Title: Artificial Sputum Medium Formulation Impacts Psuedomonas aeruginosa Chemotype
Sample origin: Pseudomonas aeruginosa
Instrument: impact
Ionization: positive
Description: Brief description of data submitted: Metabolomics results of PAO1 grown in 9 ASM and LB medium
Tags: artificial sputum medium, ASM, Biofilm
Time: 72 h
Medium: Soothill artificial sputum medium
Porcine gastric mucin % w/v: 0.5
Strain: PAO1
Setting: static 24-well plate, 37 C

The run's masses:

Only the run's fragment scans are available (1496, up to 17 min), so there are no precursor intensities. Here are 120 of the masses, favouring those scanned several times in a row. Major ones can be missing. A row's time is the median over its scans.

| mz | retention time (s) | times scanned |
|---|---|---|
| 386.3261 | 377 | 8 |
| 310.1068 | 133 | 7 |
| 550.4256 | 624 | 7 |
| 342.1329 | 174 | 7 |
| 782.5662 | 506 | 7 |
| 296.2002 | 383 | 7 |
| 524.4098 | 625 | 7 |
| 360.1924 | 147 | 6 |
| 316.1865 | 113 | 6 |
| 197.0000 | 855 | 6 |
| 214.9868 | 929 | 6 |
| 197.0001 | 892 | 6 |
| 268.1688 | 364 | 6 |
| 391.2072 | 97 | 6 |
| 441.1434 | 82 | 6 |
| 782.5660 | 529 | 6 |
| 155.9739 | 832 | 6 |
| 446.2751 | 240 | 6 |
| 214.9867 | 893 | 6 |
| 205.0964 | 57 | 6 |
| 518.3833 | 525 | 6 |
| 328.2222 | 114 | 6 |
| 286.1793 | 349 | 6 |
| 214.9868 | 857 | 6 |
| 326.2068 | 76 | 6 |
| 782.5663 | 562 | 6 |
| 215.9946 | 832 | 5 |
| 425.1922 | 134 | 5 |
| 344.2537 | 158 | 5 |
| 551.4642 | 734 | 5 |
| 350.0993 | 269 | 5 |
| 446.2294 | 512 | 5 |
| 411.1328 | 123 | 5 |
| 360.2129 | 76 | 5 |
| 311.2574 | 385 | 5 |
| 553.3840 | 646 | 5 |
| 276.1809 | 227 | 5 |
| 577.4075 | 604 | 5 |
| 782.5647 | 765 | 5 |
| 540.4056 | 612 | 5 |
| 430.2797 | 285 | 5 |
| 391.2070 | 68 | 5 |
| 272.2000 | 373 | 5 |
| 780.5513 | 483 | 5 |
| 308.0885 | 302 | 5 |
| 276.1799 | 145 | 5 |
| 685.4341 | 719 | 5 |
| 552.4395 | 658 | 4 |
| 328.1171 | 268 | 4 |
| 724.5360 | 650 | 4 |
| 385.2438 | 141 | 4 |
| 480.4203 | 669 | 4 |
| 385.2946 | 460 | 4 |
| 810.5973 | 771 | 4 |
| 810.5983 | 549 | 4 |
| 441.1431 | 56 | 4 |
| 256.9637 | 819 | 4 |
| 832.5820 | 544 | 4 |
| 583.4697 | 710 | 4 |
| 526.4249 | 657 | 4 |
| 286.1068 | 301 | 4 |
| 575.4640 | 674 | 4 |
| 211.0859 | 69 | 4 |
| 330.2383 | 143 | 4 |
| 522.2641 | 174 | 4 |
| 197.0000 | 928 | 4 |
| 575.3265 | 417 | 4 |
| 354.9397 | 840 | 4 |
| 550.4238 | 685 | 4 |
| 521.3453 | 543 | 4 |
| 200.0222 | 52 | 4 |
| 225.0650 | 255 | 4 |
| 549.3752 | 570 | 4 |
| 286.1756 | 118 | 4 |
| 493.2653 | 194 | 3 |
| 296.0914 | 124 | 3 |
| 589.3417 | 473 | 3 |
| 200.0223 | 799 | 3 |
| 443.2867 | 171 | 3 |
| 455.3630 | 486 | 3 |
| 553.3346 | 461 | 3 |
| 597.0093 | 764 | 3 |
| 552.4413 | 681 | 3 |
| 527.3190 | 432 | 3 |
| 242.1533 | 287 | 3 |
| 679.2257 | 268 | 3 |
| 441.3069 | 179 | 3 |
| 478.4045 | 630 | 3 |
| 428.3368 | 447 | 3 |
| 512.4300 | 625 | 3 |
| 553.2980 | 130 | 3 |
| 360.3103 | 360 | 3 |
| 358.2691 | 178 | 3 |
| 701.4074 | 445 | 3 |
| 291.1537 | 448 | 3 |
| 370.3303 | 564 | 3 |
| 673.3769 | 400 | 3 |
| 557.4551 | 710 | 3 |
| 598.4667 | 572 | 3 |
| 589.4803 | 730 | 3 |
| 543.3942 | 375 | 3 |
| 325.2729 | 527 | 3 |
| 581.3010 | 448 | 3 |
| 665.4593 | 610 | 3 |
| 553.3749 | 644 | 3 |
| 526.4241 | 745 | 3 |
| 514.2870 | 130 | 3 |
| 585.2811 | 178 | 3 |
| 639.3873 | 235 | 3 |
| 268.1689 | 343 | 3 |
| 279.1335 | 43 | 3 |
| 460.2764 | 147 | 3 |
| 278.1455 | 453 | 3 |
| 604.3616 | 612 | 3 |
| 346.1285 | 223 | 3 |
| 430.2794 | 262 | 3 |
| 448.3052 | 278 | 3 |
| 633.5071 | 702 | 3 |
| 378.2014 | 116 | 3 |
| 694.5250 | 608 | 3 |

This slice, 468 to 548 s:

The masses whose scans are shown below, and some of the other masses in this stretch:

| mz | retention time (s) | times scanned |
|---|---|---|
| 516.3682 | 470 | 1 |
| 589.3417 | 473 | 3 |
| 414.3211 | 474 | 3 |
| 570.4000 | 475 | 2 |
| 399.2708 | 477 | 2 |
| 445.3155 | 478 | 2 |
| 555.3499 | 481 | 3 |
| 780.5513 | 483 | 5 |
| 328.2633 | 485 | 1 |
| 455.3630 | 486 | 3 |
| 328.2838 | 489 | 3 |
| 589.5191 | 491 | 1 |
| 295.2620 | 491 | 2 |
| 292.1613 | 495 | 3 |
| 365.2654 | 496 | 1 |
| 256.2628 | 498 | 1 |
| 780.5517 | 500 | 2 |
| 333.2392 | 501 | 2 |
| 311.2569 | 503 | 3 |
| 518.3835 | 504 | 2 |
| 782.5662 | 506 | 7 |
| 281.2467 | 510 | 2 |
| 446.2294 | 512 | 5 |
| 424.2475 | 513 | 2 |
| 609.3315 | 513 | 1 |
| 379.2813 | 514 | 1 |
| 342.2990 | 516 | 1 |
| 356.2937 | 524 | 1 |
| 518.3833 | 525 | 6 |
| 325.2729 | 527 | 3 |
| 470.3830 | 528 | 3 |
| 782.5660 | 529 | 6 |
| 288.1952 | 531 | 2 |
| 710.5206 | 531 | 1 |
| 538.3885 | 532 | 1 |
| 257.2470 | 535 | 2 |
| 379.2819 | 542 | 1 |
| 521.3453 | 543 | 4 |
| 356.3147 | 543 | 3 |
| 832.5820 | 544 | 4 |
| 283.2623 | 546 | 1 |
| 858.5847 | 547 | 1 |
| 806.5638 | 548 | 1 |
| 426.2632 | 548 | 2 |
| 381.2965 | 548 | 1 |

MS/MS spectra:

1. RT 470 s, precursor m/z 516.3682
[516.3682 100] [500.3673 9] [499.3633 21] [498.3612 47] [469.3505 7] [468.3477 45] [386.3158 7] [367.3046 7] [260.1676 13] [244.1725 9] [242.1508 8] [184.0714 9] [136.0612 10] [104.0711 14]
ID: Small ions: 104.0711 C4H10NO2+.

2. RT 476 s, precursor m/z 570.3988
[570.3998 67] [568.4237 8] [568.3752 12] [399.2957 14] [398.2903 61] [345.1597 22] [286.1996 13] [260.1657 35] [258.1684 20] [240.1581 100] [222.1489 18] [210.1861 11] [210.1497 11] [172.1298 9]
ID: Tentative composition C31H56NO8+. Estimated probability 0.55.
Peak formulas, by exact mass:
  m/z 222.1489 C13H20NO2+
  m/z 240.1581 C13H22NO3+
  m/z 258.1684 C13H24NO4+
  m/z 286.1996 C15H28NO4+
  m/z 398.2903 C22H40NO5+ (loss of C9H16O3)
  m/z 570.3998 C31H56NO8+ (precursor)

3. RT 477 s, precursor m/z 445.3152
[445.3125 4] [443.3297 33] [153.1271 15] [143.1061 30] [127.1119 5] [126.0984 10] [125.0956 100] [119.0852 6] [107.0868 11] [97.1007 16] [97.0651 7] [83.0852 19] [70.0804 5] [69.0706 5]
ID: Small ions: 153.1271 C10H17O+, 127.1119 C8H15O+, 119.0852 C9H11+, 97.1007 C7H13+, 97.0651 C6H9O+, 83.0852 C6H11+.

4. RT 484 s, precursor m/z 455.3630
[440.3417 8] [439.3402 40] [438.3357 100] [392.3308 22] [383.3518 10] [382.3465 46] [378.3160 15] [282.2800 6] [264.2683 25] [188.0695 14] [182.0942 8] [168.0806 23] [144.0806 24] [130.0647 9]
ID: Likely formula C29H46N2O2 ([M+H]+, ion C29H47N2O2+). Estimated probability 0.95.
Candidates for C29H46N2O2 [M+H]+, with the chance of each:
  CCCCCCCCCCCCCCCCCC1NC(C(=O)O)Cc2c1[nH]c1ccccc21 (in silico) (0.20)
  none of these (0.80)
Peak formulas, by exact mass:
  m/z 130.0647 C9H8N+
  m/z 144.0806 C10H10N+
  m/z 168.0806 C12H10N+
  m/z 188.0695 C11H10NO2+
  m/z 264.2683 C18H34N+ (loss of C11H13NO2)
  m/z 282.2800 C18H36NO+ (loss of C11H11NO)
  m/z 378.3160 C27H40N+ (loss of C2H7NO2)
  m/z 382.3465 C27H44N+ (loss of C2H3NO2)
  m/z 392.3308 C28H42N+ (loss of CH5NO2)
  m/z 438.3357 C29H44NO2+ (loss of NH3)

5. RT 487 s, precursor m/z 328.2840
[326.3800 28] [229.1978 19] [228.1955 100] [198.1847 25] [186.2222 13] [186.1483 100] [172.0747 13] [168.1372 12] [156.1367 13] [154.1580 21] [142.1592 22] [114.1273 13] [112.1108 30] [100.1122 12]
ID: Composition C19H38NO3+; not identified further. Estimated probability 0.91.
Peak formulas, by exact mass:
  m/z 100.1122 C6H14N+
  m/z 112.1108 C7H14N+
  m/z 114.1273 C7H16N+
  m/z 142.1592 C9H20N+ (loss of C10H18O3)
  m/z 154.1580 C10H20N+ (loss of C9H18O3)
  m/z 168.1372 C10H18NO+ (loss of C9H20O2)
  m/z 186.1483 C10H20NO2+ (loss of C9H18O)
  m/z 186.2222 C12H28N+ (loss of C7H10O3)
  m/z 198.1847 C12H24NO+ (loss of C7H14O2)
  m/z 228.1955 C13H26NO2+ (loss of C6H12O)

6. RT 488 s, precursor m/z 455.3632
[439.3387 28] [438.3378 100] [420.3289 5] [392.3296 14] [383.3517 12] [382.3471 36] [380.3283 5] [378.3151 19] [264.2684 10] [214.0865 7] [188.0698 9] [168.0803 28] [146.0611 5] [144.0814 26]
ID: Likely formula C29H46N2O2 ([M+H]+, ion C29H47N2O2+). Estimated probability 0.95.
Candidates for C29H46N2O2 [M+H]+, with the chance of each:
  CCCCCCCCCCCCCCCCCC1NC(C(=O)O)Cc2c1[nH]c1ccccc21 (in silico) (0.20)
  none of these (0.80)
Peak formulas, by exact mass:
  m/z 144.0814 C10H10N+
  m/z 168.0803 C12H10N+
  m/z 188.0698 C11H10NO2+
  m/z 214.0865 C13H12NO2+
  m/z 264.2684 C18H34N+ (loss of C11H13NO2)
  m/z 378.3151 C27H40N+ (loss of C2H7NO2)
  m/z 380.3283 C27H42N+ (loss of C2H5NO2)
  m/z 382.3471 C27H44N+ (loss of C2H3NO2)
  m/z 392.3296 C28H42N+ (loss of CH5NO2)
  m/z 438.3378 C29H44NO2+ (loss of NH3)

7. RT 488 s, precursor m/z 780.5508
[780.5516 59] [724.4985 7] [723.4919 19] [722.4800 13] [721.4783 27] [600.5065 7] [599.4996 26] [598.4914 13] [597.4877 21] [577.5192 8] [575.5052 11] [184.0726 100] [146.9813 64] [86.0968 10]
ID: Tentative composition C42H80NNaO8P+. Estimated probability 0.62.
Peak formulas, by exact mass:
  m/z 86.0968 C5H12N+
  m/z 146.9813 C2H5NaO4P+
  m/z 577.5192 C37H69O4+
  m/z 597.4877 C39H65O4+
  m/z 721.4783 C39H71NaO8P+ (loss of C3H9N)
  m/z 723.4919 C39H73NaO8P+ (loss of C3H7N)
  m/z 780.5516 C42H80NNaO8P+ (precursor)

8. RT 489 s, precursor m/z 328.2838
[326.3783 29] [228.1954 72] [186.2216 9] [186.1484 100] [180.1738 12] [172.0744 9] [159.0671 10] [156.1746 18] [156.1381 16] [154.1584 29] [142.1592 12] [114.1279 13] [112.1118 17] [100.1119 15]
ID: Composition C19H38NO3+; not identified further. Estimated probability 0.91.
Peak formulas, by exact mass:
  m/z 100.1119 C6H14N+
  m/z 112.1118 C7H14N+
  m/z 114.1279 C7H16N+
  m/z 142.1592 C9H20N+ (loss of C10H18O3)
  m/z 154.1584 C10H20N+ (loss of C9H18O3)
  m/z 156.1381 C9H18NO+ (loss of C10H20O2)
  m/z 156.1746 C10H22N+ (loss of C9H16O3)
  m/z 180.1738 C12H22N+ (loss of C7H16O3)
  m/z 186.1484 C10H20NO2+ (loss of C9H18O)
  m/z 186.2216 C12H28N+ (loss of C7H10O3)
  m/z 228.1954 C13H26NO2+ (loss of C6H12O)

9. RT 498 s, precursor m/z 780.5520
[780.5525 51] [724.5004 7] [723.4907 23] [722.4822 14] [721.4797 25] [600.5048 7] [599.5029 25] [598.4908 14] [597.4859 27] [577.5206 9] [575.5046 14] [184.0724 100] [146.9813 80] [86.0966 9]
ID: Composition C42H80NNaO8P+; not identified further. Estimated probability 0.98. Class: Glycerophospholipids.
Peak formulas, by exact mass:
  m/z 86.0966 C5H12N+
  m/z 146.9813 C2H5NaO4P+
  m/z 721.4797 C39H71NaO8P+ (loss of C3H9N)
  m/z 722.4822 C39H72NaO8P+•
  m/z 723.4907 C39H73NaO8P+ (loss of C3H7N)
  m/z 780.5525 C42H80NNaO8P+ (precursor)

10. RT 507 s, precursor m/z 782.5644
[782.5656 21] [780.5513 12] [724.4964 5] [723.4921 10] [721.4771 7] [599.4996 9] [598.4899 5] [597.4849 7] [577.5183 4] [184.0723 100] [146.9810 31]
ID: Tentative composition C44H81NO8P+. Estimated probability 0.70. Class: Glycerophospholipids.
Peak formulas, by exact mass:
  m/z 184.0723 C5H15NO4P+
  m/z 577.5183 C37H69O4+
  m/z 599.4996 C39H67O4+ (loss of C5H14NO4P)
  m/z 723.4921 C41H72O8P+ (loss of C3H9N)
  m/z 782.5656 C44H81NO8P+ (precursor)

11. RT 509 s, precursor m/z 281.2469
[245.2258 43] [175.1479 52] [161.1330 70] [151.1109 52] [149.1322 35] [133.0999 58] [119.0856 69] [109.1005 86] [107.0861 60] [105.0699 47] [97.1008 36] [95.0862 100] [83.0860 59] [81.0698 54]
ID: Composition C18H33O2+; not identified further. Estimated probability 1.00. Class: Fatty Acyls.
Peak formulas, by exact mass:
  m/z 81.0698 C6H9+
  m/z 83.0860 C6H11+ (loss of C12H22O2)
  m/z 95.0862 C7H11+ (loss of C11H22O2)
  m/z 97.1008 C7H13+ (loss of C11H20O2)
  m/z 105.0699 C8H9+
  m/z 107.0861 C8H11+ (loss of C10H22O2)
  m/z 109.1005 C8H13+ (loss of C10H20O2)
  m/z 119.0856 C9H11+
  m/z 133.0999 C10H13+
  m/z 149.1322 C11H17+ (loss of C7H16O2)
  m/z 151.1109 C10H15O+ (loss of C8H18O)
  m/z 245.2258 C18H29+ (loss of 2 H2O)

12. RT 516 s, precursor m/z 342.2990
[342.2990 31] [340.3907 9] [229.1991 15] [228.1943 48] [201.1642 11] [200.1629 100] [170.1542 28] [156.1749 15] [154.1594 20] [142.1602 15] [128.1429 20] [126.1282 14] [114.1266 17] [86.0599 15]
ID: Candidate ion formulas, none certain: C20H40NO3+, score 0.87. The first would be C20H39NO3 as [M+H]+. Under C20H40NO3+: assigned product ions: 228.1943 C13H26NO2+, 200.1629 C11H22NO2+, 170.1542 C10H20NO+, 156.1749 C10H22N+, 154.1594 C10H20N+, 128.1429 C8H18N+, 126.1282 C8H16N+, 114.1266 C7H16N+, 86.0599 C4H8NO+.

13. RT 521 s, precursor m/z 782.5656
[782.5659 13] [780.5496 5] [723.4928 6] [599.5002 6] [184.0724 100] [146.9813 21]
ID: Composition C42H82NNaO8P+; not identified further. Estimated probability 0.97. Class: Glycerophospholipids.
Peak formulas, by exact mass:
  m/z 146.9813 C2H5NaO4P+
  m/z 723.4928 C39H73NaO8P+ (loss of C3H9N)
  m/z 782.5659 C42H82NNaO8P+ (precursor)

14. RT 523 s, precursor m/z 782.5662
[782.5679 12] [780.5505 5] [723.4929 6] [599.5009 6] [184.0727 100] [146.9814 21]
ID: Composition C42H82NNaO8P+; not identified further. Estimated probability 0.97. Class: Glycerophospholipids.
Peak formulas, by exact mass:
  m/z 146.9814 C2H5NaO4P+
  m/z 723.4929 C39H73NaO8P+ (loss of C3H9N)
  m/z 782.5679 C42H82NNaO8P+ (precursor)

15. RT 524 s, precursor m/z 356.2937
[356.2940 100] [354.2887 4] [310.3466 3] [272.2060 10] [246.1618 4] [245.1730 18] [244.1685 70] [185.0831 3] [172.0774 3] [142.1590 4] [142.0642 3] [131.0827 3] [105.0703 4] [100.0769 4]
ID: Small ions: 142.1590 C9H20N+, 105.0703 C8H9+. Candidate ion formulas, none certain: C24H38NO+, score 0.44.

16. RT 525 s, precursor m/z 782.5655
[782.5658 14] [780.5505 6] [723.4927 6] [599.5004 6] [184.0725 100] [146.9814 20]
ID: Composition C42H82NNaO8P+; not identified further. Estimated probability 0.97. Class: Glycerophospholipids.
Peak formulas, by exact mass:
  m/z 146.9814 C2H5NaO4P+
  m/z 723.4927 C39H73NaO8P+ (loss of C3H9N)
  m/z 782.5658 C42H82NNaO8P+ (precursor)

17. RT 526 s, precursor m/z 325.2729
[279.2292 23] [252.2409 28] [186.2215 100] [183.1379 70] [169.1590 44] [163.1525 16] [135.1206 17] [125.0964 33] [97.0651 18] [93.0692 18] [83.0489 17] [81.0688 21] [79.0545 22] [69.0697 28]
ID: Tentative composition C20H37O3+.

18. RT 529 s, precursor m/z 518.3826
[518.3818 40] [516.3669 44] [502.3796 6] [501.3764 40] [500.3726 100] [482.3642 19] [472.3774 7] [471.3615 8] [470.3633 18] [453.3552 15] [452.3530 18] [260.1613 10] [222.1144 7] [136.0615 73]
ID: Composition C31H52NO5+; not identified further. This scan alone may not settle the call. Estimated probability 0.95.
Peak formulas, by exact mass:
  m/z 452.3530 C30H46NO2+
  m/z 453.3552 C27H49O5+ (loss of C4H3N)
  m/z 470.3633 C30H48NO3+ (loss of CH4O2)
  m/z 472.3774 C30H50NO3+ (loss of CH2O2)
  m/z 482.3642 C31H48NO3+ (loss of 2 H2O)
  m/z 500.3726 C31H50NO4+ (loss of H2O)
  m/z 518.3818 C31H52NO5+ (precursor)

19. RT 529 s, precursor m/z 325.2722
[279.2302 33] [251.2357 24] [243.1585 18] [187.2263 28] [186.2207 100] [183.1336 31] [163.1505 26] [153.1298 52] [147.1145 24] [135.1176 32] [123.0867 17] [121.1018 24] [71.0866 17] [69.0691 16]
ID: Tentative composition C20H37O3+. Some main peaks are unassigned, so the spectrum may be mixed.

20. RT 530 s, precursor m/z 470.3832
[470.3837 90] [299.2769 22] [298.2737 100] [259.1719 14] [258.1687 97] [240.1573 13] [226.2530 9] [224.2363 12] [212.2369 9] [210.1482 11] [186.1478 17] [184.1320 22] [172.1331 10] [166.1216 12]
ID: Candidate ion formulas, none certain: C27H52NO5+, score 0.79. Under C27H52NO5+: assigned product ions: 298.2737 C18H36NO2+, 258.1687 C13H24NO4+, 226.2530 C15H32N+, 224.2363 C15H30N+, 212.2369 C14H30N+, 210.1482 C12H20NO2+, 186.1478 C10H20NO2+, 184.1320 C10H18NO2+, 172.1331 C9H18NO2+, 166.1216 C10H16NO+.

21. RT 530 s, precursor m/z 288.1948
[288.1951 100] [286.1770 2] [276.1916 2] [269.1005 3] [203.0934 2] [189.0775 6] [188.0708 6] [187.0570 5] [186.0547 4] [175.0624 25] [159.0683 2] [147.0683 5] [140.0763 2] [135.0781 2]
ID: Composition C18H26NO2+; not identified further. Estimated probability 1.00. Class: Quinolines and derivatives.
Peak formulas, by exact mass:
  m/z 147.0683 C9H9NO+•
  m/z 175.0624 C10H9NO2+•
  m/z 188.0708 C11H10NO2+ (loss of C7H16)
  m/z 189.0775 C11H11NO2+•
  m/z 288.1951 C18H26NO2+ (precursor)

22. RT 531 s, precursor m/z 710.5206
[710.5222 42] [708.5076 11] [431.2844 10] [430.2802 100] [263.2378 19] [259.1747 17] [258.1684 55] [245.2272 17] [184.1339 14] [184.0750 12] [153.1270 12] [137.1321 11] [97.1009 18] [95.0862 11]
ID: Small ions: 137.1321 C10H17+, 97.1009 C7H13+, 95.0862 C7H11+.

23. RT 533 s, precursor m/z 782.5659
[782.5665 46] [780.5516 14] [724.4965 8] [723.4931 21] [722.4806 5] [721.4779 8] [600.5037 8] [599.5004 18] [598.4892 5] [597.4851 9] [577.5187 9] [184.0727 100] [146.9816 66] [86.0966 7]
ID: Composition C42H82NNaO8P+; not identified further. Estimated probability 0.97.
Peak formulas, by exact mass:
  m/z 86.0966 C5H12N+
  m/z 146.9816 C2H5NaO4P+
  m/z 577.5187 C37H69O4+
  m/z 598.4892 C33H70NNaO4P+ (loss of C9H12O4)
  m/z 723.4931 C39H73NaO8P+ (loss of C3H9N)
  m/z 782.5665 C42H82NNaO8P+ (precursor)

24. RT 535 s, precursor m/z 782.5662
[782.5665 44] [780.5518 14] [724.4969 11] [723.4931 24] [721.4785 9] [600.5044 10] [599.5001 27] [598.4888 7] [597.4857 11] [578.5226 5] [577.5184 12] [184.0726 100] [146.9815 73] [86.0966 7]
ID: Composition C42H82NNaO8P+; not identified further. Estimated probability 1.00. Class: Glycerophospholipids.
Peak formulas, by exact mass:
  m/z 86.0966 C5H12N+
  m/z 146.9815 C2H5NaO4P+
  m/z 598.4888 C33H70NNaO4P+ (loss of C9H12O4)
  m/z 723.4931 C39H73NaO8P+ (loss of C3H9N)
  m/z 782.5665 C42H82NNaO8P+ (precursor)

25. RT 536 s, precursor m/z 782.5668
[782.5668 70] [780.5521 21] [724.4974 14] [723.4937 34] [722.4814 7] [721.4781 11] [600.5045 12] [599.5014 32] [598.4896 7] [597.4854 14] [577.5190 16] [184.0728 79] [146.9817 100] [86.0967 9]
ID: Lipid PC 34:1 (C42H82NO8P, [M+Na]+); chains and positions are not fixed. Estimated probability 0.92.
Peak formulas, by exact mass:
  m/z 86.0967 C5H12N+
  m/z 146.9817 C2H5NaO4P+
  m/z 577.5190 C37H69O4+
  m/z 598.4896 C33H70NNaO4P+ (loss of C9H12O4)
  m/z 723.4937 C39H73NaO8P+ (loss of C3H9N)
  m/z 782.5668 C42H82NNaO8P+ (precursor)

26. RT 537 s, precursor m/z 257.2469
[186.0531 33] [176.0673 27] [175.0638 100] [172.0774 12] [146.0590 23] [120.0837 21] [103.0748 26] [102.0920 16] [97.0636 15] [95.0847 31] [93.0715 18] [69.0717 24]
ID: Likely formula C16H32O2 ([M+H]+, ion C16H33O2+). Some main peaks are unassigned, so the spectrum may be mixed.

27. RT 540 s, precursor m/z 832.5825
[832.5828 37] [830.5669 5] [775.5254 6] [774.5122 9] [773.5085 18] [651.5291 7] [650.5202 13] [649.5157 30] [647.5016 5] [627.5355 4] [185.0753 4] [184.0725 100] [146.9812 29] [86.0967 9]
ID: Tentative composition C46H84NNaO8P+. Estimated probability 0.61. Class: Glycerophospholipids.
Peak formulas, by exact mass:
  m/z 86.0967 C5H12N+
  m/z 146.9812 C2H5NaO4P+
  m/z 773.5085 C43H75NaO8P+ (loss of C3H9N)
  m/z 832.5828 C46H84NNaO8P+ (precursor)

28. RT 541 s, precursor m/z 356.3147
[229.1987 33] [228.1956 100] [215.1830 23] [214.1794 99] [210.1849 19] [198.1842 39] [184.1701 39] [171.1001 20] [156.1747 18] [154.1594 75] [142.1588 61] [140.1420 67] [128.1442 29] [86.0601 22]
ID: Tentative composition C21H42NO3+. Estimated probability 0.54.
Peak formulas, by exact mass:
  m/z 86.0601 C4H8NO+
  m/z 142.1588 C9H20N+
  m/z 154.1594 C10H20N+
  m/z 156.1747 C10H22N+
  m/z 171.1001 C9H15O3+ (loss of C12H27N)
  m/z 184.1701 C11H22NO+ (loss of C10H20O2)
  m/z 198.1842 C12H24NO+ (loss of C9H18O2)
  m/z 210.1849 C13H24NO+ (loss of C8H18O2)
  m/z 214.1794 C12H24NO2+ (loss of C9H18O)
  m/z 228.1956 C13H26NO2+ (loss of C8H16O)

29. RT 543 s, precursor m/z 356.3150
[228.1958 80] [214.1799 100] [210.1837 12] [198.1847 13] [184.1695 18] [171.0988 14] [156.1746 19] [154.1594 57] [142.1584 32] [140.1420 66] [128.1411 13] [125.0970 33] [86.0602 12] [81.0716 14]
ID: Tentative composition C21H42NO3+. Estimated probability 0.54.
Peak formulas, by exact mass:
  m/z 86.0602 C4H8NO+
  m/z 142.1584 C9H20N+
  m/z 154.1594 C10H20N+
  m/z 156.1746 C10H22N+
  m/z 184.1695 C11H22NO+ (loss of C10H20O2)
  m/z 198.1847 C12H24NO+ (loss of C9H18O2)
  m/z 210.1837 C13H24NO+ (loss of C8H18O2)
  m/z 214.1799 C12H24NO2+ (loss of C9H18O)
  m/z 228.1958 C13H26NO2+ (loss of C8H16O)

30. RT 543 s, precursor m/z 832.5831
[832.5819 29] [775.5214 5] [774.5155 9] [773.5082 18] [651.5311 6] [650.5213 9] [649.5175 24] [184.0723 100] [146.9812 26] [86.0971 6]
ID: Tentative composition C46H84NNaO8P+. Estimated probability 0.61.
Peak formulas, by exact mass:
  m/z 86.0971 C5H12N+
  m/z 146.9812 C2H5NaO4P+
  m/z 773.5082 C43H75NaO8P+ (loss of C3H9N)
  m/z 775.5214 C43H77NaO8P+ (loss of C3H7N)
  m/z 832.5819 C46H84NNaO8P+ (precursor)

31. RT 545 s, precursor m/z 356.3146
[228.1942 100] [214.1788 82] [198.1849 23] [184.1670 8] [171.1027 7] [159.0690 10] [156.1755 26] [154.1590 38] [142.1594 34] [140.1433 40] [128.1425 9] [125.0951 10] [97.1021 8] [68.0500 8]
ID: Tentative composition C21H42NO3+. Estimated probability 0.54.
Peak formulas, by exact mass:
  m/z 68.0500 C4H6N+
  m/z 125.0951 C8H13O+
  m/z 128.1425 C8H18N+
  m/z 140.1433 C9H18N+
  m/z 142.1594 C9H20N+
  m/z 154.1590 C10H20N+
  m/z 198.1849 C12H24NO+ (loss of C9H18O2)
  m/z 214.1788 C12H24NO2+ (loss of C9H18O)
  m/z 228.1942 C13H26NO2+ (loss of C8H16O)

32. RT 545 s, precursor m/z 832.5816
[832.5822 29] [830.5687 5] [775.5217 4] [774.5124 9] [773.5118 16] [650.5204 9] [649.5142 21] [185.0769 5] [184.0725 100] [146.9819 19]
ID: Tentative composition C46H84NNaO8P+. Estimated probability 0.61. Class: Glycerophospholipids.
Peak formulas, by exact mass:
  m/z 146.9819 C2H5NaO4P+
  m/z 773.5118 C43H75NaO8P+ (loss of C3H9N)
  m/z 775.5217 C43H77NaO8P+ (loss of C3H7N)
  m/z 832.5822 C46H84NNaO8P+ (precursor)

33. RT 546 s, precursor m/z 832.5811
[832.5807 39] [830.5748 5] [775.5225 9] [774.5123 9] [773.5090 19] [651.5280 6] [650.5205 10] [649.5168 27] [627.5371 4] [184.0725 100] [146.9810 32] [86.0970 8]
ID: Tentative composition C46H84NNaO8P+. Estimated probability 0.61.
Peak formulas, by exact mass:
  m/z 86.0970 C5H12N+
  m/z 146.9810 C2H5NaO4P+
  m/z 773.5090 C43H75NaO8P+ (loss of C3H9N)
  m/z 775.5225 C43H77NaO8P+ (loss of C3H7N)

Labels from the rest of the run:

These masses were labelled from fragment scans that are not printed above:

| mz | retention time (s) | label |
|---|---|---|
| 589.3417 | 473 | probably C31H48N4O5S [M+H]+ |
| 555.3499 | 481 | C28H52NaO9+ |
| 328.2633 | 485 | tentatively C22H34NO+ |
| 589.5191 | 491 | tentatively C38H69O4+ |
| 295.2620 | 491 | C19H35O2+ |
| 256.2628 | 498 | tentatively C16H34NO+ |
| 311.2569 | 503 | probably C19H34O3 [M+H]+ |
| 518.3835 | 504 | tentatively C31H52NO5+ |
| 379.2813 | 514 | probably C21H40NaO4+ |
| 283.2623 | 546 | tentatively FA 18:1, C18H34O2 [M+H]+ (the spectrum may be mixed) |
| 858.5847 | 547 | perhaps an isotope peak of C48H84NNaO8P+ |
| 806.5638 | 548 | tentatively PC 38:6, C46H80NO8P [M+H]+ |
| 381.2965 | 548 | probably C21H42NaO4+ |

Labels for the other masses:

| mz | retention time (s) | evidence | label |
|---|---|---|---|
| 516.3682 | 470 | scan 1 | unknown |
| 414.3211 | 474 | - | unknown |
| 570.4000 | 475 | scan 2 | tentatively C31H56NO8+ |
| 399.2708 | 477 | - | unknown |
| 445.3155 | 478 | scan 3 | unknown |
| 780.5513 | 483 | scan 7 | tentatively C42H80NNaO8P+ |
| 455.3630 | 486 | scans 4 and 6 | probably C29H46N2O2 [M+H]+ |
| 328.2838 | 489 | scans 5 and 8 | C19H38NO3+ |
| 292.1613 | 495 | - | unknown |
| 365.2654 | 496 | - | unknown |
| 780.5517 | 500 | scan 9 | C42H80NNaO8P+ |
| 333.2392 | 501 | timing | probably [M+Na]+ of the molecule that gives 311.2569 (C19H34O3) |
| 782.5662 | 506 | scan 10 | tentatively C44H81NO8P+ |
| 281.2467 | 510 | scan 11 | C18H33O2+ |
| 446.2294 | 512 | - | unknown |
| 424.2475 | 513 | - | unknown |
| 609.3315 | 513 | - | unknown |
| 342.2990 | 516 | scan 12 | unknown |
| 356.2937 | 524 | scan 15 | unknown |
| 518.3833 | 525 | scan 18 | probably C31H52NO5+ |
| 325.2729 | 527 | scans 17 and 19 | tentatively C20H37O3+ |
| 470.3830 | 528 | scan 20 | unknown |
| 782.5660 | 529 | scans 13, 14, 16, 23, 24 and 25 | PC 34:1, C42H82NO8P [M+Na]+ |
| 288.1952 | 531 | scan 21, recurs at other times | C18H26NO2+ (perhaps background, or a peak's tail) |
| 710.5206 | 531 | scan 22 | unknown |
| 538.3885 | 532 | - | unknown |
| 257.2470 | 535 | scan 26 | probably C16H32O2 [M+H]+ (the spectrum may be mixed) |
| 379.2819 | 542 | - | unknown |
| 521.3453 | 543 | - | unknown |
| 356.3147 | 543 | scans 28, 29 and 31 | tentatively C21H42NO3+ |
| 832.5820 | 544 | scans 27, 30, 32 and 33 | tentatively C46H84NNaO8P+ |
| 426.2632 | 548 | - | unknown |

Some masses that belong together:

- At 503 s, 2 masses probably come from one molecule, C19H34O3: 311.2569 [M+H]+ and 333.2392 [M+Na]+.